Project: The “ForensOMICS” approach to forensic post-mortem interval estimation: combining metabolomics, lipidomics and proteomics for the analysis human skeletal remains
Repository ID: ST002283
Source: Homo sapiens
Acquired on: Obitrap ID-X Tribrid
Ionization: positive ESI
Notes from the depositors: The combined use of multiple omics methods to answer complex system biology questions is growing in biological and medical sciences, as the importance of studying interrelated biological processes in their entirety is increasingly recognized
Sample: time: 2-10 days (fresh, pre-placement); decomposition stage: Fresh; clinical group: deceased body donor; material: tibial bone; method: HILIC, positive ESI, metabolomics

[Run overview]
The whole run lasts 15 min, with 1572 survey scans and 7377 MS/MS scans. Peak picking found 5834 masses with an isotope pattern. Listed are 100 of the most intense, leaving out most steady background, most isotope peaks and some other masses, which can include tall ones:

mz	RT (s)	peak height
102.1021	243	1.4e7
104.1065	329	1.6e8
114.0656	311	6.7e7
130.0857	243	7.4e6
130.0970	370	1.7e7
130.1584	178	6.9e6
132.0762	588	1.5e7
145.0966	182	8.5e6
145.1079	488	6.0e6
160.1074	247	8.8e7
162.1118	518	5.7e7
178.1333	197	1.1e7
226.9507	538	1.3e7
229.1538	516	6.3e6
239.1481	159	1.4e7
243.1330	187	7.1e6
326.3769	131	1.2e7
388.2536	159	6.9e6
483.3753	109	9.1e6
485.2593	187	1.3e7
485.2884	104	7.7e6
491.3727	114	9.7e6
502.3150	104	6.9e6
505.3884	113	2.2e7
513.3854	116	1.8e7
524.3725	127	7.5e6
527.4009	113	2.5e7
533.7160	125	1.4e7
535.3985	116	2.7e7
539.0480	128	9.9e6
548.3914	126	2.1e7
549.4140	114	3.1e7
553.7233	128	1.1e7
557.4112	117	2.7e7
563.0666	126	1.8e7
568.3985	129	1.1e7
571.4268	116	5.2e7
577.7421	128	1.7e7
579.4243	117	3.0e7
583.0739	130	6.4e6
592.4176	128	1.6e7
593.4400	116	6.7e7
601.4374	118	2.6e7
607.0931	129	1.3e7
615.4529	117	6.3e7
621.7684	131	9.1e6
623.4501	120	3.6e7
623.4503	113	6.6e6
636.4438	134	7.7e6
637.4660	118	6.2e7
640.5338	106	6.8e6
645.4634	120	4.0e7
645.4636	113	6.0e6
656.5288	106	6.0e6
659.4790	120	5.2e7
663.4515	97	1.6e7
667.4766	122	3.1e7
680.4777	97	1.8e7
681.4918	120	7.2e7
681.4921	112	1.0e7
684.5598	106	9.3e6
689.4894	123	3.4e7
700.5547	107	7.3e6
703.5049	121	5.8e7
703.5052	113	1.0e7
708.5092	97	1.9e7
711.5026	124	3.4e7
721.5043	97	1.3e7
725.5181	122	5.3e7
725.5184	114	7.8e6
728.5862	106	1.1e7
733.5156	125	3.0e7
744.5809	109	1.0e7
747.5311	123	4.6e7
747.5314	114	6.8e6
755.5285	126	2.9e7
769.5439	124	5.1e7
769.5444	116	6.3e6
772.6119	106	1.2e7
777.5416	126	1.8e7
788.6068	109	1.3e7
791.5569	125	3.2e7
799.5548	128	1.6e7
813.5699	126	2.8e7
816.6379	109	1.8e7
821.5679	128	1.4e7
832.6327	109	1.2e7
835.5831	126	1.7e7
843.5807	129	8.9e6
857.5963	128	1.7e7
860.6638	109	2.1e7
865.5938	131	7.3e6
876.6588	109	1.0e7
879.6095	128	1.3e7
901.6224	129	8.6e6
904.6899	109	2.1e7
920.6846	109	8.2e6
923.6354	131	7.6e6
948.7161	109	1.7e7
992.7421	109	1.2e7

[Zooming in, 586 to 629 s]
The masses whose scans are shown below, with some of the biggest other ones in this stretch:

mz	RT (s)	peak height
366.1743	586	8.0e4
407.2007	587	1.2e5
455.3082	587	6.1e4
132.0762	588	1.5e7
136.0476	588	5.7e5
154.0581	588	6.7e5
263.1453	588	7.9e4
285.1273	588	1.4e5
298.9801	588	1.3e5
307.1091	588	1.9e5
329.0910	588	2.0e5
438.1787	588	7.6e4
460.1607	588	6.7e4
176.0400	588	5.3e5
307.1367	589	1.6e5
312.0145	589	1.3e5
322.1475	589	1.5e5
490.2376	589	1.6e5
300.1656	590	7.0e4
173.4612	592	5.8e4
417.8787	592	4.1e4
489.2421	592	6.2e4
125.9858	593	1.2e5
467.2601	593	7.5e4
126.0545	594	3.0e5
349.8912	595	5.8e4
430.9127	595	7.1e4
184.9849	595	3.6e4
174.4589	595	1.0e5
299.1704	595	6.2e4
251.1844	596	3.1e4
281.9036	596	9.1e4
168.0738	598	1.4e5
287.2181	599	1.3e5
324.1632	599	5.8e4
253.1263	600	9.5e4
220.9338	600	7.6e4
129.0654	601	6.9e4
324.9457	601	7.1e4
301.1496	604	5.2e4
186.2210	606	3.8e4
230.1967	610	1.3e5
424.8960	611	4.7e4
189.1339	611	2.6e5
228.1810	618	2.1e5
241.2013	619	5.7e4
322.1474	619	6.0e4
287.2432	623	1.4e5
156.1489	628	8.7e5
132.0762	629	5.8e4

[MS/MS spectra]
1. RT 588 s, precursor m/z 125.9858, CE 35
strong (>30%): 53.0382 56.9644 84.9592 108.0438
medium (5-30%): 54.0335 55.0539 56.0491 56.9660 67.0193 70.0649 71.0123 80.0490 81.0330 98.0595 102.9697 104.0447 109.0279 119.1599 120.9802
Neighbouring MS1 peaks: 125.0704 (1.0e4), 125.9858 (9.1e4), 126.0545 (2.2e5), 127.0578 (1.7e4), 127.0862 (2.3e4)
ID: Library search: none. No confident formula. The spectrum may be mixed.

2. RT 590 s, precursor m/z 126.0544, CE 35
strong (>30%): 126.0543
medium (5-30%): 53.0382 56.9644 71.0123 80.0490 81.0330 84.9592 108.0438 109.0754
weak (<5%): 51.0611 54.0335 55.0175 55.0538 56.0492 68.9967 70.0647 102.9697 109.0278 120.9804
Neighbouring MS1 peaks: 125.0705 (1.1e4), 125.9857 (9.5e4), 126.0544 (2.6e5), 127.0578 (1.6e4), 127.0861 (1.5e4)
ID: C6H8NO2+; most likely C6H7NO2 as [M+H]+. No structure assigned.

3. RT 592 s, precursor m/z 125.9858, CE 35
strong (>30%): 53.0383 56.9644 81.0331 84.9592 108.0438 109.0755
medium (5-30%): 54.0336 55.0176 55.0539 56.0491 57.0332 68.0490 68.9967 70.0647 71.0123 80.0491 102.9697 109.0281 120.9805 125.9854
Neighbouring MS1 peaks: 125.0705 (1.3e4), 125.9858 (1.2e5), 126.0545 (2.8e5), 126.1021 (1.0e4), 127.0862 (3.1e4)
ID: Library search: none. No confident formula. The spectrum may be mixed.

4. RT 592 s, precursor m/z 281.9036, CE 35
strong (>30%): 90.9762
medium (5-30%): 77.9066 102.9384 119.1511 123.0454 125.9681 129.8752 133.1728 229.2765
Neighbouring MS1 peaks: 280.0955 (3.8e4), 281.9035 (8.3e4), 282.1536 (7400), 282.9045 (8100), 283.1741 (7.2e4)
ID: Likely inorganic or metal-containing ion. Estimated probability 0.65.

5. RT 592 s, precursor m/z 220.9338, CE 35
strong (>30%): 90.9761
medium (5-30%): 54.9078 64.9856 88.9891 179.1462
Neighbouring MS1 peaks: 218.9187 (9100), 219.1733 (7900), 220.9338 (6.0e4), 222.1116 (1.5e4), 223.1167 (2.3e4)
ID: Likely inorganic or metal-containing ion. Estimated probability 0.65.

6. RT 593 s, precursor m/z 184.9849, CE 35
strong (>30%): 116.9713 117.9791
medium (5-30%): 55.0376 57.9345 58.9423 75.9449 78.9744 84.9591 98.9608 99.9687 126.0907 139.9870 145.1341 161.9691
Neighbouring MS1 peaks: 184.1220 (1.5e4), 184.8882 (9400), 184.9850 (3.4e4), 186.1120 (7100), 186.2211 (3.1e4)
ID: Likely inorganic or metal-containing ion. Estimated probability 0.80.

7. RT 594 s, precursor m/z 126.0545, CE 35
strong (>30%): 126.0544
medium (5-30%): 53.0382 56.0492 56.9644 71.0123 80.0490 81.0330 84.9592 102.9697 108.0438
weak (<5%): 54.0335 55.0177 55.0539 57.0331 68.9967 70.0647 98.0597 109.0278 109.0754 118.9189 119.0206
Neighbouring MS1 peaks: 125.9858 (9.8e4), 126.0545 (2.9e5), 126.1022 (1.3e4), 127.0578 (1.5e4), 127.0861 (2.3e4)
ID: C6H8NO2+; most likely C6H7NO2 as [M+H]+. No structure assigned. Estimated probability 0.80.
Fragment ions:
53.0382 C4H5+ (C2H3NO2 lost)
54.0335 C3H4N+ (C3H4O2 lost)
55.0177 C3H3O+ (C3H5NO lost)
55.0539 C4H7+ (C2HNO2 lost)
56.0492 C3H6N+ (C3H2O2 lost)
57.0331 C3H5O+ (C3H3NO lost)
68.9967 C3HO2+ (C3H7N lost)
70.0647 C4H8N+ (C2O2 lost)
71.0123 C3H3O2+ (C3H5N lost)
80.0490 C5H6N+ (CH2O2 lost)
81.0330 C5H5O+ (CH3NO lost)
98.0597 C5H8NO+ (CO lost)
108.0438 C6H6NO+ (H2O lost)
109.0278 C6H5O2+ (NH3 lost)
126.0544 precursor
Possible structures for C6H7NO2 [M+H]+ (probability):
7-methyl-4H-1,4-oxazepin-5-one, CC1=CC(=O)NC=CO1: 0.09
2-methyl-4H-1,4-oxazepin-5-one, CC1=CNC(=O)C=CO1: 0.06
Cc1occc(=O)c1N (in silico): 0.04
2-methyl-1,4-oxazepin-6-ol, CC1=CN=CC(O)=CO1: 0.03
Cc1c(N)occc1=O (in silico): 0.03
none of these: 0.75

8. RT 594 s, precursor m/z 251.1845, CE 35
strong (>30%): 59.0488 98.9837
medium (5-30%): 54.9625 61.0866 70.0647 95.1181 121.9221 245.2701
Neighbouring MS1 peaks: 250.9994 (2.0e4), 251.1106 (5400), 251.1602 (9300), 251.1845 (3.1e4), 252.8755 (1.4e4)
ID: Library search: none. No confident formula. The spectrum may be mixed.

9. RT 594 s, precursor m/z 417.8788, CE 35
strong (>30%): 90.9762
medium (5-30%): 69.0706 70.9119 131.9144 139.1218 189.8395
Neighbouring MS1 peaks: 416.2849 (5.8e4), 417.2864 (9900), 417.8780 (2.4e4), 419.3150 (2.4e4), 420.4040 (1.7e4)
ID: Likely inorganic or metal-containing ion. Estimated probability 0.65.

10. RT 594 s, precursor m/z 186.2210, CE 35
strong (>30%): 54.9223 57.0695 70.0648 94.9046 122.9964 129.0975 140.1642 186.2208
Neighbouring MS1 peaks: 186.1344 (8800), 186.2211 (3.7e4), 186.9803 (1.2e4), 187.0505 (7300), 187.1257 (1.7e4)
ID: The ion is C12H28N+. Much of the strong signal is not assigned to this ion.

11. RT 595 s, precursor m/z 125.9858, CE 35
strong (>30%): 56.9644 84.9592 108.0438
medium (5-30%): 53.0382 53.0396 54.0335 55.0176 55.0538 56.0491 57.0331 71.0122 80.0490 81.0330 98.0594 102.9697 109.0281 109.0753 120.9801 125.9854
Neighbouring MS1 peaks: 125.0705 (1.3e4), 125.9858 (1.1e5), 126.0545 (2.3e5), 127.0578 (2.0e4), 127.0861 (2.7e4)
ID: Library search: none. No confident formula. The spectrum may be mixed.

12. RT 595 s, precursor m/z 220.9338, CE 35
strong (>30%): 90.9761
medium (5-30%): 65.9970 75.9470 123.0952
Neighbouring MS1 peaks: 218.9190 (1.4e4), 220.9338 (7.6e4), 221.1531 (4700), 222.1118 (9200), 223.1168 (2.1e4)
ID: Likely inorganic or metal-containing ion. Estimated probability 0.65.

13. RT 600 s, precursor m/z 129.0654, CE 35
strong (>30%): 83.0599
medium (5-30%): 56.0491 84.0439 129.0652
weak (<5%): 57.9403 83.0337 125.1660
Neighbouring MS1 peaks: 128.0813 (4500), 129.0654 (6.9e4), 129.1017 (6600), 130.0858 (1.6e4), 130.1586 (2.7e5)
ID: The ion is C5H9N2O2+. Estimated probability 1.00. Likely class: Carboxylic acids and derivatives.
Fragment ions:
56.0491 C3H6N+ (C2H3NO2 lost)
83.0599 C4H7N2+ (CH2O2 lost)
84.0439 C4H6NO+ (CH3NO lost)
129.0652 precursor

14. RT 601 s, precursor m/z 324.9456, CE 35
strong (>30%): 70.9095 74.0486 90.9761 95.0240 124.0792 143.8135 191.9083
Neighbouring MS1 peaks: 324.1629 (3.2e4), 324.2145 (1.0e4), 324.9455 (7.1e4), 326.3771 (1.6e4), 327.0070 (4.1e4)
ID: Likely inorganic or metal-containing ion. Estimated probability 0.65.

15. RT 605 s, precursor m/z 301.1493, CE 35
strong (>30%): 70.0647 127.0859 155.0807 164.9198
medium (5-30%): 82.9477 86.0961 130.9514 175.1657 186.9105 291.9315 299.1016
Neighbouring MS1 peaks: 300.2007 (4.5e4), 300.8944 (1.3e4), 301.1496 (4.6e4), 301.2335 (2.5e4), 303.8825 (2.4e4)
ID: C12H21N4O5+; most likely C12H20N4O5 as [M+H]+. No structure assigned. Estimated probability 0.93. Likely class: Polypeptides. This scan alone may not settle the call.
Fragment ions:
70.0647 C4H8N+
86.0961 C5H12N+
127.0859 C6H11N2O+
155.0807 C7H11N2O2+
Possible structures for C12H20N4O5 [M+H]+ (probability):
CC(NC(=O)C1CCCN1C(=O)CN)C(=O)NCC(=O)O (in silico): 0.13
none of these: 0.87

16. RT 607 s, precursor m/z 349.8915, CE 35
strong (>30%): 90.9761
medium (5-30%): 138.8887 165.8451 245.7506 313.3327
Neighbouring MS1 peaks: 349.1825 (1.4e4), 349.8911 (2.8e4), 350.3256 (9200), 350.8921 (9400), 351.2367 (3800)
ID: Likely inorganic or metal-containing ion. Estimated probability 0.65.

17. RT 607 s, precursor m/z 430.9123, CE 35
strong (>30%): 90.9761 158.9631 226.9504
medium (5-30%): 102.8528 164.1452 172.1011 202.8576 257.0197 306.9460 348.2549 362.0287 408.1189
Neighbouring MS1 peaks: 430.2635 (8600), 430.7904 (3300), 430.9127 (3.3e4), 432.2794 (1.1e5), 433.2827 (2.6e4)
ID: Likely salt cluster ion. This scan alone may not settle the call. Estimated probability 0.78.

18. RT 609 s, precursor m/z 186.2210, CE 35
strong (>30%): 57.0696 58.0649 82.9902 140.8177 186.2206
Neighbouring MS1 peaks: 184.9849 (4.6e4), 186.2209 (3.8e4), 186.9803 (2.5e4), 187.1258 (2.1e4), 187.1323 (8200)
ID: The ion is C12H28N+. Estimated probability 1.00. Likely class: Organonitrogen compounds.
Fragment ions:
57.0696 C4H9+
58.0649 C3H8N+
186.2206 precursor

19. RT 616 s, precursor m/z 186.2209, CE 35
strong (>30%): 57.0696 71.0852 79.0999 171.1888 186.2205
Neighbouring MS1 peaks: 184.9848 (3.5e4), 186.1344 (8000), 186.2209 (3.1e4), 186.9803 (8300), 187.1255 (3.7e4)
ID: The ion is C12H28N+. Estimated probability 1.00. Likely class: Organonitrogen compounds.
Fragment ions:
57.0696 C4H9+
71.0852 C5H11+
186.2205 precursor

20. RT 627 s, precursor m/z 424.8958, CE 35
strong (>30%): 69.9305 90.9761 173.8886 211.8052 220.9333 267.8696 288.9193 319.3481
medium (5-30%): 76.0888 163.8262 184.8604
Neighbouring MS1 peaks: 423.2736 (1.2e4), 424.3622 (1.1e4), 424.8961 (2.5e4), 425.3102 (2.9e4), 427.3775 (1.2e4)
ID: Likely inorganic or metal-containing ion. Estimated probability 0.65. The spectrum may be mixed.

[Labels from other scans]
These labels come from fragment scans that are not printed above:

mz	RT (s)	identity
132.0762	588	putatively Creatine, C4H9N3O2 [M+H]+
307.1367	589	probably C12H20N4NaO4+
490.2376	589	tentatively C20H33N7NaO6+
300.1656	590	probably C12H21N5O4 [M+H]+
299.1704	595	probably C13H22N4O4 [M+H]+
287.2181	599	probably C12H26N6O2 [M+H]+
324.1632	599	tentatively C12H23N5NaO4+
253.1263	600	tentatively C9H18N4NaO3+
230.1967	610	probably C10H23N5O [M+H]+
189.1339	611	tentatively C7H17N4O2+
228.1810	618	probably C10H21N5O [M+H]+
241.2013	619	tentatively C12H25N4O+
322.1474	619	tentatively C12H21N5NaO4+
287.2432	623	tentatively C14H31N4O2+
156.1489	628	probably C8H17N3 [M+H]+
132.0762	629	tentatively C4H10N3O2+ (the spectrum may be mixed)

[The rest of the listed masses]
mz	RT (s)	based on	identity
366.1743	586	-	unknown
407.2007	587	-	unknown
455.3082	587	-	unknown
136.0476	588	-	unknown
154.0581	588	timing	probably [M+Na]+ of the molecule that gives 132.0762 (putatively Creatine)
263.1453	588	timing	probably [2M+H]+ of the molecule that gives 132.0762 (putatively Creatine)
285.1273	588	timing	probably [2M+Na]+ of the molecule that gives 132.0762 (putatively Creatine)
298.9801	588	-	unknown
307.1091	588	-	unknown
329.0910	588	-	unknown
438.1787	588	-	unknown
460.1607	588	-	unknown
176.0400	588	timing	probably [M+2Na-H]+ of the molecule that gives 132.0762 (putatively Creatine)
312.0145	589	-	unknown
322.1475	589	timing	probably [M+Na]+ of the molecule that gives 300.1656 (C12H21N5O4)
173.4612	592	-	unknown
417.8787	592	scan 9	probably an inorganic or metal-containing ion
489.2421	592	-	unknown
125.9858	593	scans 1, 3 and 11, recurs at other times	unknown (perhaps background, or a peak's tail)
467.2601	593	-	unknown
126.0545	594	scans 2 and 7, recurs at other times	probably C6H7NO2 [M+H]+ (perhaps background, or a peak's tail)
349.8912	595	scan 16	probably an inorganic or metal-containing ion
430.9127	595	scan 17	probably a salt cluster ion
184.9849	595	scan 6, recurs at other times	probably an inorganic or metal-containing ion (perhaps background, or a peak's tail)
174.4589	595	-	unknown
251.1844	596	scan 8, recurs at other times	unknown (perhaps background, or a peak's tail)
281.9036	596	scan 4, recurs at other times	probably an inorganic or metal-containing ion (perhaps background, or a peak's tail)
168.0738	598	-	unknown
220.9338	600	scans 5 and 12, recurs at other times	probably an inorganic or metal-containing ion (perhaps background, or a peak's tail)
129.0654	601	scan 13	C5H9N2O2+
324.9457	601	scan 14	probably an inorganic or metal-containing ion
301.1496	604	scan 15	probably C12H20N4O5 [M+H]+
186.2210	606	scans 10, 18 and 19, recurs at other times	probably C12H28N+ (the spectrum may be mixed) (perhaps background, or a peak's tail)
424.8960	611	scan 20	probably an inorganic or metal-containing ion

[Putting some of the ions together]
- At 588 s, 5 masses probably come from one molecule, putatively Creatine (C4H9N3O2): 132.0762 [M+H]+, 154.0581 [M+Na]+, 176.0400 [M+2Na-H]+, 263.1453 [2M+H]+ and 285.1273 [2M+Na]+.
- At 590 s, 2 masses probably come from one molecule, C12H21N5O4: 300.1656 [M+H]+ and 322.1475 [M+Na]+.